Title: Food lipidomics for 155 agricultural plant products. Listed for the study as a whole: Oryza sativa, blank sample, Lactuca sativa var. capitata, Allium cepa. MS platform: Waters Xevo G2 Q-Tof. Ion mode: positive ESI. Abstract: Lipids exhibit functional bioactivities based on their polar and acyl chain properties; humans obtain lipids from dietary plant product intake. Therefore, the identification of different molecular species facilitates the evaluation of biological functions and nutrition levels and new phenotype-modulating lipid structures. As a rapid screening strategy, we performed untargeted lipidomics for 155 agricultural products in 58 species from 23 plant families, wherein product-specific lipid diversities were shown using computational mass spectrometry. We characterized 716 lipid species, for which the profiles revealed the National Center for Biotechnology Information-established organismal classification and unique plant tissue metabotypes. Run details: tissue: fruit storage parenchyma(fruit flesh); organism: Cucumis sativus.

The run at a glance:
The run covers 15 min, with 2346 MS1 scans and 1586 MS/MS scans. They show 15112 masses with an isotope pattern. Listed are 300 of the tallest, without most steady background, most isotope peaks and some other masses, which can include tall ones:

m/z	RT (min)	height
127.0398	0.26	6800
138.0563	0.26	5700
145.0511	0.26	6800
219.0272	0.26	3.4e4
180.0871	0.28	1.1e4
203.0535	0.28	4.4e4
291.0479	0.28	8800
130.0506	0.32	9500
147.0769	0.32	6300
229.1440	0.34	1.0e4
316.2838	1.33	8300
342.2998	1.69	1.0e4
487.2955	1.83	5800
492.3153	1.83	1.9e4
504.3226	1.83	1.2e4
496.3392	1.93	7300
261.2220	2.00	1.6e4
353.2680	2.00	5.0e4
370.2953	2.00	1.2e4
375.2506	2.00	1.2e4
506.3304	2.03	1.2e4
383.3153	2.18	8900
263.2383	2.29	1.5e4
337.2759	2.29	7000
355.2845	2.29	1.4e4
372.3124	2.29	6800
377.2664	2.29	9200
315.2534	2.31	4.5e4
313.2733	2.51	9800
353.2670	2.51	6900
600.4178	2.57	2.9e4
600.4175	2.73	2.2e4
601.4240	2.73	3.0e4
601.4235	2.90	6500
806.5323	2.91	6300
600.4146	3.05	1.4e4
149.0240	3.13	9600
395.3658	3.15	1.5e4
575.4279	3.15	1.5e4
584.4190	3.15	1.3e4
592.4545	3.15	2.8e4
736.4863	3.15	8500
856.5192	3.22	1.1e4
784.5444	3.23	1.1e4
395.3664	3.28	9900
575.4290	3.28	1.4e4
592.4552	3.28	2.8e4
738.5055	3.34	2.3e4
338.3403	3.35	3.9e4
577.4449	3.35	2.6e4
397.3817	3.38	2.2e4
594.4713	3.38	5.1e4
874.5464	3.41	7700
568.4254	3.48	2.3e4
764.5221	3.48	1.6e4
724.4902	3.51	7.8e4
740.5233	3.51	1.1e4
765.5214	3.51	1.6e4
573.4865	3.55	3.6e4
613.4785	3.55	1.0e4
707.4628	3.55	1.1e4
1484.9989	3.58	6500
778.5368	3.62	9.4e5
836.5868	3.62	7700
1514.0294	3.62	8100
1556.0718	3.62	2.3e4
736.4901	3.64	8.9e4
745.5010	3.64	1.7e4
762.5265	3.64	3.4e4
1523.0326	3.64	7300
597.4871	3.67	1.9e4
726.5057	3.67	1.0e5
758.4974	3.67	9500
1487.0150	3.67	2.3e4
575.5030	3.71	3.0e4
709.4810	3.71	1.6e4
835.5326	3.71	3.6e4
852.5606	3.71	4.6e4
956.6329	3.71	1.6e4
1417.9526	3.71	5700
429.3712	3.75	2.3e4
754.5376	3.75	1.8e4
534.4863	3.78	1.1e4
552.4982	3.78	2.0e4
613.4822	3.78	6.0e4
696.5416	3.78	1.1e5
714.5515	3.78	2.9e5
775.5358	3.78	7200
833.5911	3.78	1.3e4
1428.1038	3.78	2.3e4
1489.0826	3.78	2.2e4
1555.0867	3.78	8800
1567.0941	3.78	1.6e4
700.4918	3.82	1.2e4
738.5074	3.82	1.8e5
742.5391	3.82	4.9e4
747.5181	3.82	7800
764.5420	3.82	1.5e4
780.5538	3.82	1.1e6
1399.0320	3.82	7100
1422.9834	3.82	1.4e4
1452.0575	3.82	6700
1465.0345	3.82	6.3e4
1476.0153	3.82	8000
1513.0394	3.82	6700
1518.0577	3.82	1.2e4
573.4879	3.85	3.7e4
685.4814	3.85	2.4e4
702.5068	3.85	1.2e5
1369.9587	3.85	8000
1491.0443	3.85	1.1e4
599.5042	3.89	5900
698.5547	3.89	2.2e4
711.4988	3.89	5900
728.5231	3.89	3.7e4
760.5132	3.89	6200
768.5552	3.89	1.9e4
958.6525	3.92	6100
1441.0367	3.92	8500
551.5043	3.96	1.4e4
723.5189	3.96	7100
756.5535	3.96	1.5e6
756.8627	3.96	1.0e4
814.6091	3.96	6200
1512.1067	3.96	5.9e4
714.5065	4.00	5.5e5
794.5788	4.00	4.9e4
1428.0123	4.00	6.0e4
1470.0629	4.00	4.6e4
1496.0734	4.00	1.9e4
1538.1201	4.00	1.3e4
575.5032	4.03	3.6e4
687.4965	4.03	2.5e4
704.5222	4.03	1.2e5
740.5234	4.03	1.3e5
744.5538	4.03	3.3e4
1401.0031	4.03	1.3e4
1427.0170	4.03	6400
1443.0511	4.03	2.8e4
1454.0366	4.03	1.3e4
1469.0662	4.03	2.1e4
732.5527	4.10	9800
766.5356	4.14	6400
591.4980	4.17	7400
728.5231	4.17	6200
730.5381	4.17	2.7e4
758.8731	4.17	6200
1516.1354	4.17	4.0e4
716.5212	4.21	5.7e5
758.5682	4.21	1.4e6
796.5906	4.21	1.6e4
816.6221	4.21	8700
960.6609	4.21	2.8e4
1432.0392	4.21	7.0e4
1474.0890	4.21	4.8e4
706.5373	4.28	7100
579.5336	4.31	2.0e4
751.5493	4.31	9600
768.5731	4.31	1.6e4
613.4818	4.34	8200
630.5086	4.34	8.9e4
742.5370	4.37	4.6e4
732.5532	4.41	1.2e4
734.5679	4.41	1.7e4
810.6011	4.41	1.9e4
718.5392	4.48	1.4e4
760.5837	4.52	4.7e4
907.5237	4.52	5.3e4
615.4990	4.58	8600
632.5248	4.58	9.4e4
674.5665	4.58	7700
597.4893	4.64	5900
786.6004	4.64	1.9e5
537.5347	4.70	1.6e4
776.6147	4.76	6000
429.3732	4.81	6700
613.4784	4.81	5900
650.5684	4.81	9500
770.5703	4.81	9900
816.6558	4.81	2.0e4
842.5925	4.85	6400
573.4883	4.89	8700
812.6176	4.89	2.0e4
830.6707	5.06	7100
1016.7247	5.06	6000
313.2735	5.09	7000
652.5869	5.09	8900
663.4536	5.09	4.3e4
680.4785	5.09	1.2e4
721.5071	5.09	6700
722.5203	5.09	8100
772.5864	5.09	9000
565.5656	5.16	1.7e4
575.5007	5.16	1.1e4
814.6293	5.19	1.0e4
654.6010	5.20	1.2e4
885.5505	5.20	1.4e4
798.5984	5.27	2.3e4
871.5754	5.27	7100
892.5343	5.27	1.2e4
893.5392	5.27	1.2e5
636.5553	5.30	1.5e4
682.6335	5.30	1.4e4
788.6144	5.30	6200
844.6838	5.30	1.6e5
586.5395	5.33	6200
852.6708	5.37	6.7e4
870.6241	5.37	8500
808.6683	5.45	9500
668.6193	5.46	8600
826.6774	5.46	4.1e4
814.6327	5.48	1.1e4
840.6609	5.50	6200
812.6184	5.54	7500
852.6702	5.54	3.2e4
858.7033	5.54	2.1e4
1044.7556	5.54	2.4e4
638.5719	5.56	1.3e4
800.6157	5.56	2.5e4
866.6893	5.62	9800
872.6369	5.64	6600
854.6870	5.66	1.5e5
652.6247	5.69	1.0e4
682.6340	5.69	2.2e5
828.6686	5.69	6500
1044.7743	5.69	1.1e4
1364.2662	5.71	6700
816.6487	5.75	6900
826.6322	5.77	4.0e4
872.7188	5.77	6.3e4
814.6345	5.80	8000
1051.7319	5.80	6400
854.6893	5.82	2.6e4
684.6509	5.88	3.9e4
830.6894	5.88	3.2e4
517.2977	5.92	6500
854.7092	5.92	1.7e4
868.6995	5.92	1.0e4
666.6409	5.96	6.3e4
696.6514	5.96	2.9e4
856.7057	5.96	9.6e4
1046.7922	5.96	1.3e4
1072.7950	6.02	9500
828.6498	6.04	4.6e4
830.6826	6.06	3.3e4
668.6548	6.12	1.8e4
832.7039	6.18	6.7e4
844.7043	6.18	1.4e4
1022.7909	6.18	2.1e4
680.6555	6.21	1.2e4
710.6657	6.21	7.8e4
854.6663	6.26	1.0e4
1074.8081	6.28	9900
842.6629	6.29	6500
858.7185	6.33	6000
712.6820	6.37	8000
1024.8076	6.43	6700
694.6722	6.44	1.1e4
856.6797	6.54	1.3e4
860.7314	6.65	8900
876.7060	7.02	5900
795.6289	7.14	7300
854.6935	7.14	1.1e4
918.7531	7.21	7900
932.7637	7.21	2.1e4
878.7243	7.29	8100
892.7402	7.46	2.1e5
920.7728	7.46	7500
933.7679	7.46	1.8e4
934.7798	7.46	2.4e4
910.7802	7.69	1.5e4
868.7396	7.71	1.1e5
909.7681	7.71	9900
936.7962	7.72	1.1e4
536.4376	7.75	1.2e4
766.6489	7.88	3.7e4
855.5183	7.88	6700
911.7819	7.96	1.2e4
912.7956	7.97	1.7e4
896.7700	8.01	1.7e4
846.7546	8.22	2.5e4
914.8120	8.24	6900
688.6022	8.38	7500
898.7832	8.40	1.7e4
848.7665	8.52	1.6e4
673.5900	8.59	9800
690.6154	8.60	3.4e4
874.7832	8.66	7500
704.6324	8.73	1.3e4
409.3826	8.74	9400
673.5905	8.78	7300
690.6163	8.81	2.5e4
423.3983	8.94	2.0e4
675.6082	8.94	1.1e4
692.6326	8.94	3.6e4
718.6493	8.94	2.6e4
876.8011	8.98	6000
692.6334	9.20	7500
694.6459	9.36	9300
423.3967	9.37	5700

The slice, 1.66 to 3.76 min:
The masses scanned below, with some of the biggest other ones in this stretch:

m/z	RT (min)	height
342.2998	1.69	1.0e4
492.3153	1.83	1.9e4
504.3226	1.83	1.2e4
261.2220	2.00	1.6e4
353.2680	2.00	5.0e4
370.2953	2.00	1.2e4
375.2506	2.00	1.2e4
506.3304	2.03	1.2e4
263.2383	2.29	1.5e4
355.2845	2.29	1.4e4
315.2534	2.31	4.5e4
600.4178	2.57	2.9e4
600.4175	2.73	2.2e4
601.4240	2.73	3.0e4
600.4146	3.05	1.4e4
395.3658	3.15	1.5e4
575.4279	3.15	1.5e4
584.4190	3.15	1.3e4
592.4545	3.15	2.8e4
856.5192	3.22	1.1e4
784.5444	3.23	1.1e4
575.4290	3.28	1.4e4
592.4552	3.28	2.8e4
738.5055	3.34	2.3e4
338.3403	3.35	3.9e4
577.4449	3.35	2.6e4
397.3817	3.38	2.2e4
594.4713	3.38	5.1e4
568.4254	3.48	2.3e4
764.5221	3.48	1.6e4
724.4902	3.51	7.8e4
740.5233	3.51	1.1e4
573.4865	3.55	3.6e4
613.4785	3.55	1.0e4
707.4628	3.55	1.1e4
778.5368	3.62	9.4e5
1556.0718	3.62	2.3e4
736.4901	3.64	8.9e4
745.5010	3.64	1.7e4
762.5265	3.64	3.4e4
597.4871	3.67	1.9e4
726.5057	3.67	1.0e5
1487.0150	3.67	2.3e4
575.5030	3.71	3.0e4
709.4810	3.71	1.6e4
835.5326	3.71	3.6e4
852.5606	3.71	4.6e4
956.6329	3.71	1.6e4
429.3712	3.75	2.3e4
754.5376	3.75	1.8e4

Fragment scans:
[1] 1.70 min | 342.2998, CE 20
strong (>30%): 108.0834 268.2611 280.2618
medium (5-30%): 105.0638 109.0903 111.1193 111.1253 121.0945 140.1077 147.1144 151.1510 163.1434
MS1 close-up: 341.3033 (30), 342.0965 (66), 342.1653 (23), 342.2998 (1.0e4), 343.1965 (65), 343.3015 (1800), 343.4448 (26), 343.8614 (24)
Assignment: Best ion formula, uncertain: C20H40NO3+. This scan alone may not settle the call. Much of the strong signal is not assigned to this ion.

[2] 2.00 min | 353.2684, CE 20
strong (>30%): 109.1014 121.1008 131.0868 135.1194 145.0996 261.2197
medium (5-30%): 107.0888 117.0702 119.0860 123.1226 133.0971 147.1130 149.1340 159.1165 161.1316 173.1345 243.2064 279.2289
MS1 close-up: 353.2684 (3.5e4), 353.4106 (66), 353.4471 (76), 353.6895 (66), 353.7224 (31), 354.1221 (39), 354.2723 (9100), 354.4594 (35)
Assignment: C21H37O4+; most likely C21H36O4 as [M+H]+. No structure assigned.

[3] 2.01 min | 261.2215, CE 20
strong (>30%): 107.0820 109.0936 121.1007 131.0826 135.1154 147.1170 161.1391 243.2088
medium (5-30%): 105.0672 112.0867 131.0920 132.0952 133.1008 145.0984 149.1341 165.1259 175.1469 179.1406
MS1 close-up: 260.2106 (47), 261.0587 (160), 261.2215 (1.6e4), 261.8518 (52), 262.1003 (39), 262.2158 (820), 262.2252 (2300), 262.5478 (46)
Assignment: The ion is C18H29O+.

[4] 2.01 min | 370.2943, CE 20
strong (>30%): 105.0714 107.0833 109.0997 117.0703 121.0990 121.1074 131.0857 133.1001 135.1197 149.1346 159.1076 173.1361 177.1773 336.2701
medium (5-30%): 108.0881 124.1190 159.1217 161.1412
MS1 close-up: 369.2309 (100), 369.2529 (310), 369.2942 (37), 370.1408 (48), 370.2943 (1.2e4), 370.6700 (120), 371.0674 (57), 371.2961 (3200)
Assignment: Comes out with scan 2, and together they fit one molecule, C21H36O4, as [M+H]+ there and [M+NH4]+ here. The ion is then C21H40NO4+.

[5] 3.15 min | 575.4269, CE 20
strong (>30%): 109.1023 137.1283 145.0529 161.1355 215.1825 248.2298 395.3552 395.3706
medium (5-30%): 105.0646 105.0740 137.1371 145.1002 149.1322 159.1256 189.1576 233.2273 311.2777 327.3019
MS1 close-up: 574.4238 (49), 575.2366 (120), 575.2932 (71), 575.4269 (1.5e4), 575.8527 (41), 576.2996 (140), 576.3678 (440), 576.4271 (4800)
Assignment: Best ion formula, uncertain: C35H59O6+. This ion alone may not settle the call. Much of the strong signal is not assigned to this ion.

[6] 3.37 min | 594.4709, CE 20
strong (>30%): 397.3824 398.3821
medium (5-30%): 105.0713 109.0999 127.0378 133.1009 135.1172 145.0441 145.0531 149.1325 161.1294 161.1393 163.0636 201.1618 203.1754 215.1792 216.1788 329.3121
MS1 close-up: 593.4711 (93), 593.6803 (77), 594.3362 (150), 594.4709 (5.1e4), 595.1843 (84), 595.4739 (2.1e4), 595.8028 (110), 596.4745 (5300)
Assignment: Peaks explained: 398.3821 C28H48N+, 397.3824 C29H49+, 149.1325 C11H17+, 135.1172 C10H15+, 127.0378 C6H7O3+, 109.0999 C8H13+. The ion is C35H64NO6+. Likely class: Steroids and steroid derivatives.

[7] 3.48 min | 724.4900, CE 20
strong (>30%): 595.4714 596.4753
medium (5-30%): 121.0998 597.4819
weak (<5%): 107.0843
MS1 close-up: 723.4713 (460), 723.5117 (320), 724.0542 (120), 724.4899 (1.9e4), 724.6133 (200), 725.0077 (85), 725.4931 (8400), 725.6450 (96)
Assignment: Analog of PE 36:6; mass difference -12.0000, -C. Formula C40H70NO8P, [M+H]+. Treat the relationship as a lead only.

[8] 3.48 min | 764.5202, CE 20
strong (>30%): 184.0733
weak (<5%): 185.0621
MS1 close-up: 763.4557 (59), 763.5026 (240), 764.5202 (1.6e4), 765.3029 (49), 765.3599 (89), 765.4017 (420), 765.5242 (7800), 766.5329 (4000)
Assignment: The ion is C43H75NO8P+. Likely class: Glycerophospholipids. This scan alone may not settle the call.

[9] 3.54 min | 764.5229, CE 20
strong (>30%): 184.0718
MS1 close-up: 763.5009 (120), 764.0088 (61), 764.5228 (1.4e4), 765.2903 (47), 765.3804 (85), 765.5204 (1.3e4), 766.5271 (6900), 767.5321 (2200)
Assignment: The ion is C43H75NO8P+. Likely class: Glycerophospholipids.

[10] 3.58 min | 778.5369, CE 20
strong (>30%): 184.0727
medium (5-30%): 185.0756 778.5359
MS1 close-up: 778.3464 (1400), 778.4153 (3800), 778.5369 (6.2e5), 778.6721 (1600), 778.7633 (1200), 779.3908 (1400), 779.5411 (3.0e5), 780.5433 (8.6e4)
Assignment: C44H77NO8P+; most likely C44H76NO8P as [M+H]+. No structure assigned. Likely class: Glycerophospholipids.

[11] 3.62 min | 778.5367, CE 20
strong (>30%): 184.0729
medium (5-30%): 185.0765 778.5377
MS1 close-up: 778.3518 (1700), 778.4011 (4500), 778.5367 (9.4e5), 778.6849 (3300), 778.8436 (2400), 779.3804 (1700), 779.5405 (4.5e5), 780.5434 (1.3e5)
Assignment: C44H77NO8P+; most likely C44H76NO8P as [M+H]+. No structure assigned. Likely class: Glycerophospholipids.

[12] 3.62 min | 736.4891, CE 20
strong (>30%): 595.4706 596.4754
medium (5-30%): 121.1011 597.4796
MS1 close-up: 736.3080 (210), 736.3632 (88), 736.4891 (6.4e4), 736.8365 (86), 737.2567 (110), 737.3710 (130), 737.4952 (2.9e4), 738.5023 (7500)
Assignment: Fragments are those of a phosphatidylethanolamine. Mass fits PE 36:6, C41H70NO8P, as [M+H]+.

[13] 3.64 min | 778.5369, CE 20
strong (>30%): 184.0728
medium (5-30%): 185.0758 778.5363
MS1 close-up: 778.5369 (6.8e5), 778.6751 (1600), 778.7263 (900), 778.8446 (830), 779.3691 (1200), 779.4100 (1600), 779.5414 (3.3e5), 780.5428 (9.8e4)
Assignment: C44H77NO8P+; most likely C44H76NO8P as [M+H]+. No structure assigned. Likely class: Glycerophospholipids.

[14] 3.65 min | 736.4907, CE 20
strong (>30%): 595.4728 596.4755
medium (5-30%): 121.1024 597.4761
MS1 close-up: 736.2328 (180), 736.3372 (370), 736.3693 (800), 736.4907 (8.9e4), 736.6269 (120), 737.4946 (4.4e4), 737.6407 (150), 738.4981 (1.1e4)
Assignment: Fragments are those of a phosphatidylethanolamine. Mass fits PE 36:6, C41H70NO8P, as [M+H]+.

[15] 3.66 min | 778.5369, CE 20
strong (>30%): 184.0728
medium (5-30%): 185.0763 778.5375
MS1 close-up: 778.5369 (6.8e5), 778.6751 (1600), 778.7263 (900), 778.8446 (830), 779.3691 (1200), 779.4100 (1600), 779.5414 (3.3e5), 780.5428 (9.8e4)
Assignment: C44H77NO8P+; most likely C44H76NO8P as [M+H]+. No structure assigned. Likely class: Glycerophospholipids.

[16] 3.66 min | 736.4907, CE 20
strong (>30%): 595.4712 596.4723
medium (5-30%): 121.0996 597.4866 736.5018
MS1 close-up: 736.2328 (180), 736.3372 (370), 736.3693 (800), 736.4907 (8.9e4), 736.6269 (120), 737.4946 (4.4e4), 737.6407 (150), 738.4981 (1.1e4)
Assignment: Fragments: 597.4866 C39H65O4+, 121.0996 C9H13+. Lipid: PE 36:6 (C41H70NO8P, [M+H]+).

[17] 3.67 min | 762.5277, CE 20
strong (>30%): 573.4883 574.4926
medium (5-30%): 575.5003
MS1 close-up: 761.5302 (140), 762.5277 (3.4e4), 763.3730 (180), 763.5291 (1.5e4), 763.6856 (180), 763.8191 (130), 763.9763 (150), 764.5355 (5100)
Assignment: The ion is C40H77NO10P+. Likely class: Glycerophospholipids.

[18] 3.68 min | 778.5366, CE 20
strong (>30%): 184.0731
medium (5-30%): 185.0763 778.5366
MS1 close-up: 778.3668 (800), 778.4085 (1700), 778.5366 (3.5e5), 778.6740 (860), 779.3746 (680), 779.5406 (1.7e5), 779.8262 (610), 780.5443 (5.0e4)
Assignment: C44H77NO8P+; most likely C44H76NO8P as [M+H]+. No structure assigned. Likely class: Glycerophospholipids.

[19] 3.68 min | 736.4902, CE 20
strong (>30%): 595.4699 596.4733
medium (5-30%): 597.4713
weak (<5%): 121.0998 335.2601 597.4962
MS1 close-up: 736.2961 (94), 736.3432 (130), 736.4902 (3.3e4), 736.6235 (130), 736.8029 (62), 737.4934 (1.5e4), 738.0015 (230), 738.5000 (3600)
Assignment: Fragments are those of a phosphatidylethanolamine. Mass fits PE 36:6, C41H70NO8P, as [M+H]+.

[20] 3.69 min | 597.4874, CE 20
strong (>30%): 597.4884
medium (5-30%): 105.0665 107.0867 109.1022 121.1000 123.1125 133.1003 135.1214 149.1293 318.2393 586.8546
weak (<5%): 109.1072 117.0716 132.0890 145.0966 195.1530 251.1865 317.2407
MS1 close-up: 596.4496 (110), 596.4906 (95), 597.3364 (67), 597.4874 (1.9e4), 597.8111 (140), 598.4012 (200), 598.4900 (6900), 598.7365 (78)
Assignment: Best ion formula, uncertain: C37H66NaO4+. This ion alone may not settle the call.

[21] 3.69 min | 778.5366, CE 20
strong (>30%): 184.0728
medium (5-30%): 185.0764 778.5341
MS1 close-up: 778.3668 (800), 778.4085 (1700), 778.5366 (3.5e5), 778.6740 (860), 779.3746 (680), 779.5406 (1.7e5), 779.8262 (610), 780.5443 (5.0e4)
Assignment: C44H77NO8P+; most likely C44H76NO8P as [M+H]+. No structure assigned. Likely class: Glycerophospholipids.

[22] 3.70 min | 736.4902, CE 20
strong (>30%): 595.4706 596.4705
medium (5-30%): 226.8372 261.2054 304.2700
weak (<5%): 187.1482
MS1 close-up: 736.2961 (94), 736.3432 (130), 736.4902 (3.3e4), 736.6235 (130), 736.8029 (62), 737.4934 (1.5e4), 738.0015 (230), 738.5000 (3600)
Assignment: Peaks explained: 261.2054 C14H29O4+, 187.1482 C14H19+. [M+H]+ of PE 36:6, C41H70NO8P (rule-based lipid annotation).

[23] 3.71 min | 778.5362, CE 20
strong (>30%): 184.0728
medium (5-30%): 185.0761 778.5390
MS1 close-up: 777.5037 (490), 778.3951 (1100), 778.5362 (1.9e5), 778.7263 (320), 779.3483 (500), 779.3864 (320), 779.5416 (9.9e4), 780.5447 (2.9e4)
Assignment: C44H77NO8P+; most likely C44H76NO8P as [M+H]+. No structure assigned. Likely class: Glycerophospholipids.

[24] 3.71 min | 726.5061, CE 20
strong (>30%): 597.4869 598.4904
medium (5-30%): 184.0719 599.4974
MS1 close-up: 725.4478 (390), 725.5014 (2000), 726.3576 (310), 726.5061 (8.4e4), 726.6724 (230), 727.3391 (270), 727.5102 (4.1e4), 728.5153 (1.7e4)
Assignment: The ion is C40H73NO8P+. Likely class: Glycerophospholipids.

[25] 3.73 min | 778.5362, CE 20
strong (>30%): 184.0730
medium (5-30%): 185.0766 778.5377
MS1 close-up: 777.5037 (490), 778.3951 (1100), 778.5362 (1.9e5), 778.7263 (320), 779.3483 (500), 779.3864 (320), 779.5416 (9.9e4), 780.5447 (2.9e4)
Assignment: C44H77NO8P+; most likely C44H76NO8P as [M+H]+. No structure assigned. Likely class: Glycerophospholipids.

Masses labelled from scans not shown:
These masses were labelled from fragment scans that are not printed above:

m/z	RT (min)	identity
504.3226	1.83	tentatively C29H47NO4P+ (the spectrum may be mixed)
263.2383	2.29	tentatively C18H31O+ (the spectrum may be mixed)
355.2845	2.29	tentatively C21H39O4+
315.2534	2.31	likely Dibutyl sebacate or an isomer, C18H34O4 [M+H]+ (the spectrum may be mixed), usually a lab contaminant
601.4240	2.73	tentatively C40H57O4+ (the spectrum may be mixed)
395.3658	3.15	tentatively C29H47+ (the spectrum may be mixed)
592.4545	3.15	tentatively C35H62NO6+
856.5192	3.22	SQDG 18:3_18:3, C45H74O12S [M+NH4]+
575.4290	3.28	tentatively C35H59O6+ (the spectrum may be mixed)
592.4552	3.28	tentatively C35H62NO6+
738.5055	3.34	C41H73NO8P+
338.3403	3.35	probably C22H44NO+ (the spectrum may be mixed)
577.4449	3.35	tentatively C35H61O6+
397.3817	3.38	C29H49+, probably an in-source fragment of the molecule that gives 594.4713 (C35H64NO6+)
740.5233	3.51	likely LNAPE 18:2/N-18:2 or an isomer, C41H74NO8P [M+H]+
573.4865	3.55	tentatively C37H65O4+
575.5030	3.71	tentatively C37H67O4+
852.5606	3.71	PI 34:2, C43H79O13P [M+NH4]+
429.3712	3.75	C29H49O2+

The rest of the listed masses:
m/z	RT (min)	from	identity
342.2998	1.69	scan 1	tentatively C20H40NO3+ (the spectrum may be mixed)
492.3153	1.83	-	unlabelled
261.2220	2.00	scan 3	C18H29O+
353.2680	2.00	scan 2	probably C21H36O4 [M+H]+
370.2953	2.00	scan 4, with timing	probably [M+NH4]+ of the molecule that gives 353.2680 (C21H36O4)
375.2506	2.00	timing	probably [M+Na]+ of the molecule that gives 353.2680 (C21H36O4)
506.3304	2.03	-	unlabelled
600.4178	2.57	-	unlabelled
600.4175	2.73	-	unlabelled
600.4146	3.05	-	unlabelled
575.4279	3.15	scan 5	tentatively C35H59O6+ (the spectrum may be mixed)
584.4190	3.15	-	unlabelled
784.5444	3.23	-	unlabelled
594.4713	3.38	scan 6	C35H64NO6+
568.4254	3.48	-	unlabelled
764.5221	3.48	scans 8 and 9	probably C43H75NO8P+
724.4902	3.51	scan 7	probably C40H70NO8P [M+H]+
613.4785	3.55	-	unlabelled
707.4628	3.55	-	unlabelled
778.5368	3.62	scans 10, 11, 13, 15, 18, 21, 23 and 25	probably C44H76NO8P [M+H]+
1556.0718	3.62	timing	probably [2M+H]+ of the molecule that gives 778.5368 (C44H76NO8P)
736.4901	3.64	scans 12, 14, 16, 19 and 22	PE 36:6, C41H70NO8P [M+H]+
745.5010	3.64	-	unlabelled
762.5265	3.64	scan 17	C40H77NO10P+
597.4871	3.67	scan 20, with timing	C37H66NaO4+, probably an in-source fragment of the molecule that gives 726.5057 (C40H73NO8P+)
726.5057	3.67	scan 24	C40H73NO8P+
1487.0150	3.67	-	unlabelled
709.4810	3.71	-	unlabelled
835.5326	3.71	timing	probably [M+H]+ of the molecule that gives 852.5606 (PI 34:2)
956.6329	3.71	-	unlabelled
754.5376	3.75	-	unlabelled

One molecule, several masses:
- At 2.00 min, 3 masses probably come from one molecule, C21H36O4: 353.2680 [M+H]+, 375.2506 [M+Na]+ and 370.2953 [M+NH4]+.
- At 3.62 min, 2 masses probably come from one molecule, C44H76NO8P: 778.5368 [M+H]+ and 1556.0718 [2M+H]+.
- At 3.71 min, 2 masses probably come from one molecule, PI 34:2 (C43H79O13P): 852.5606 [M+NH4]+ and 835.5326 [M+H]+.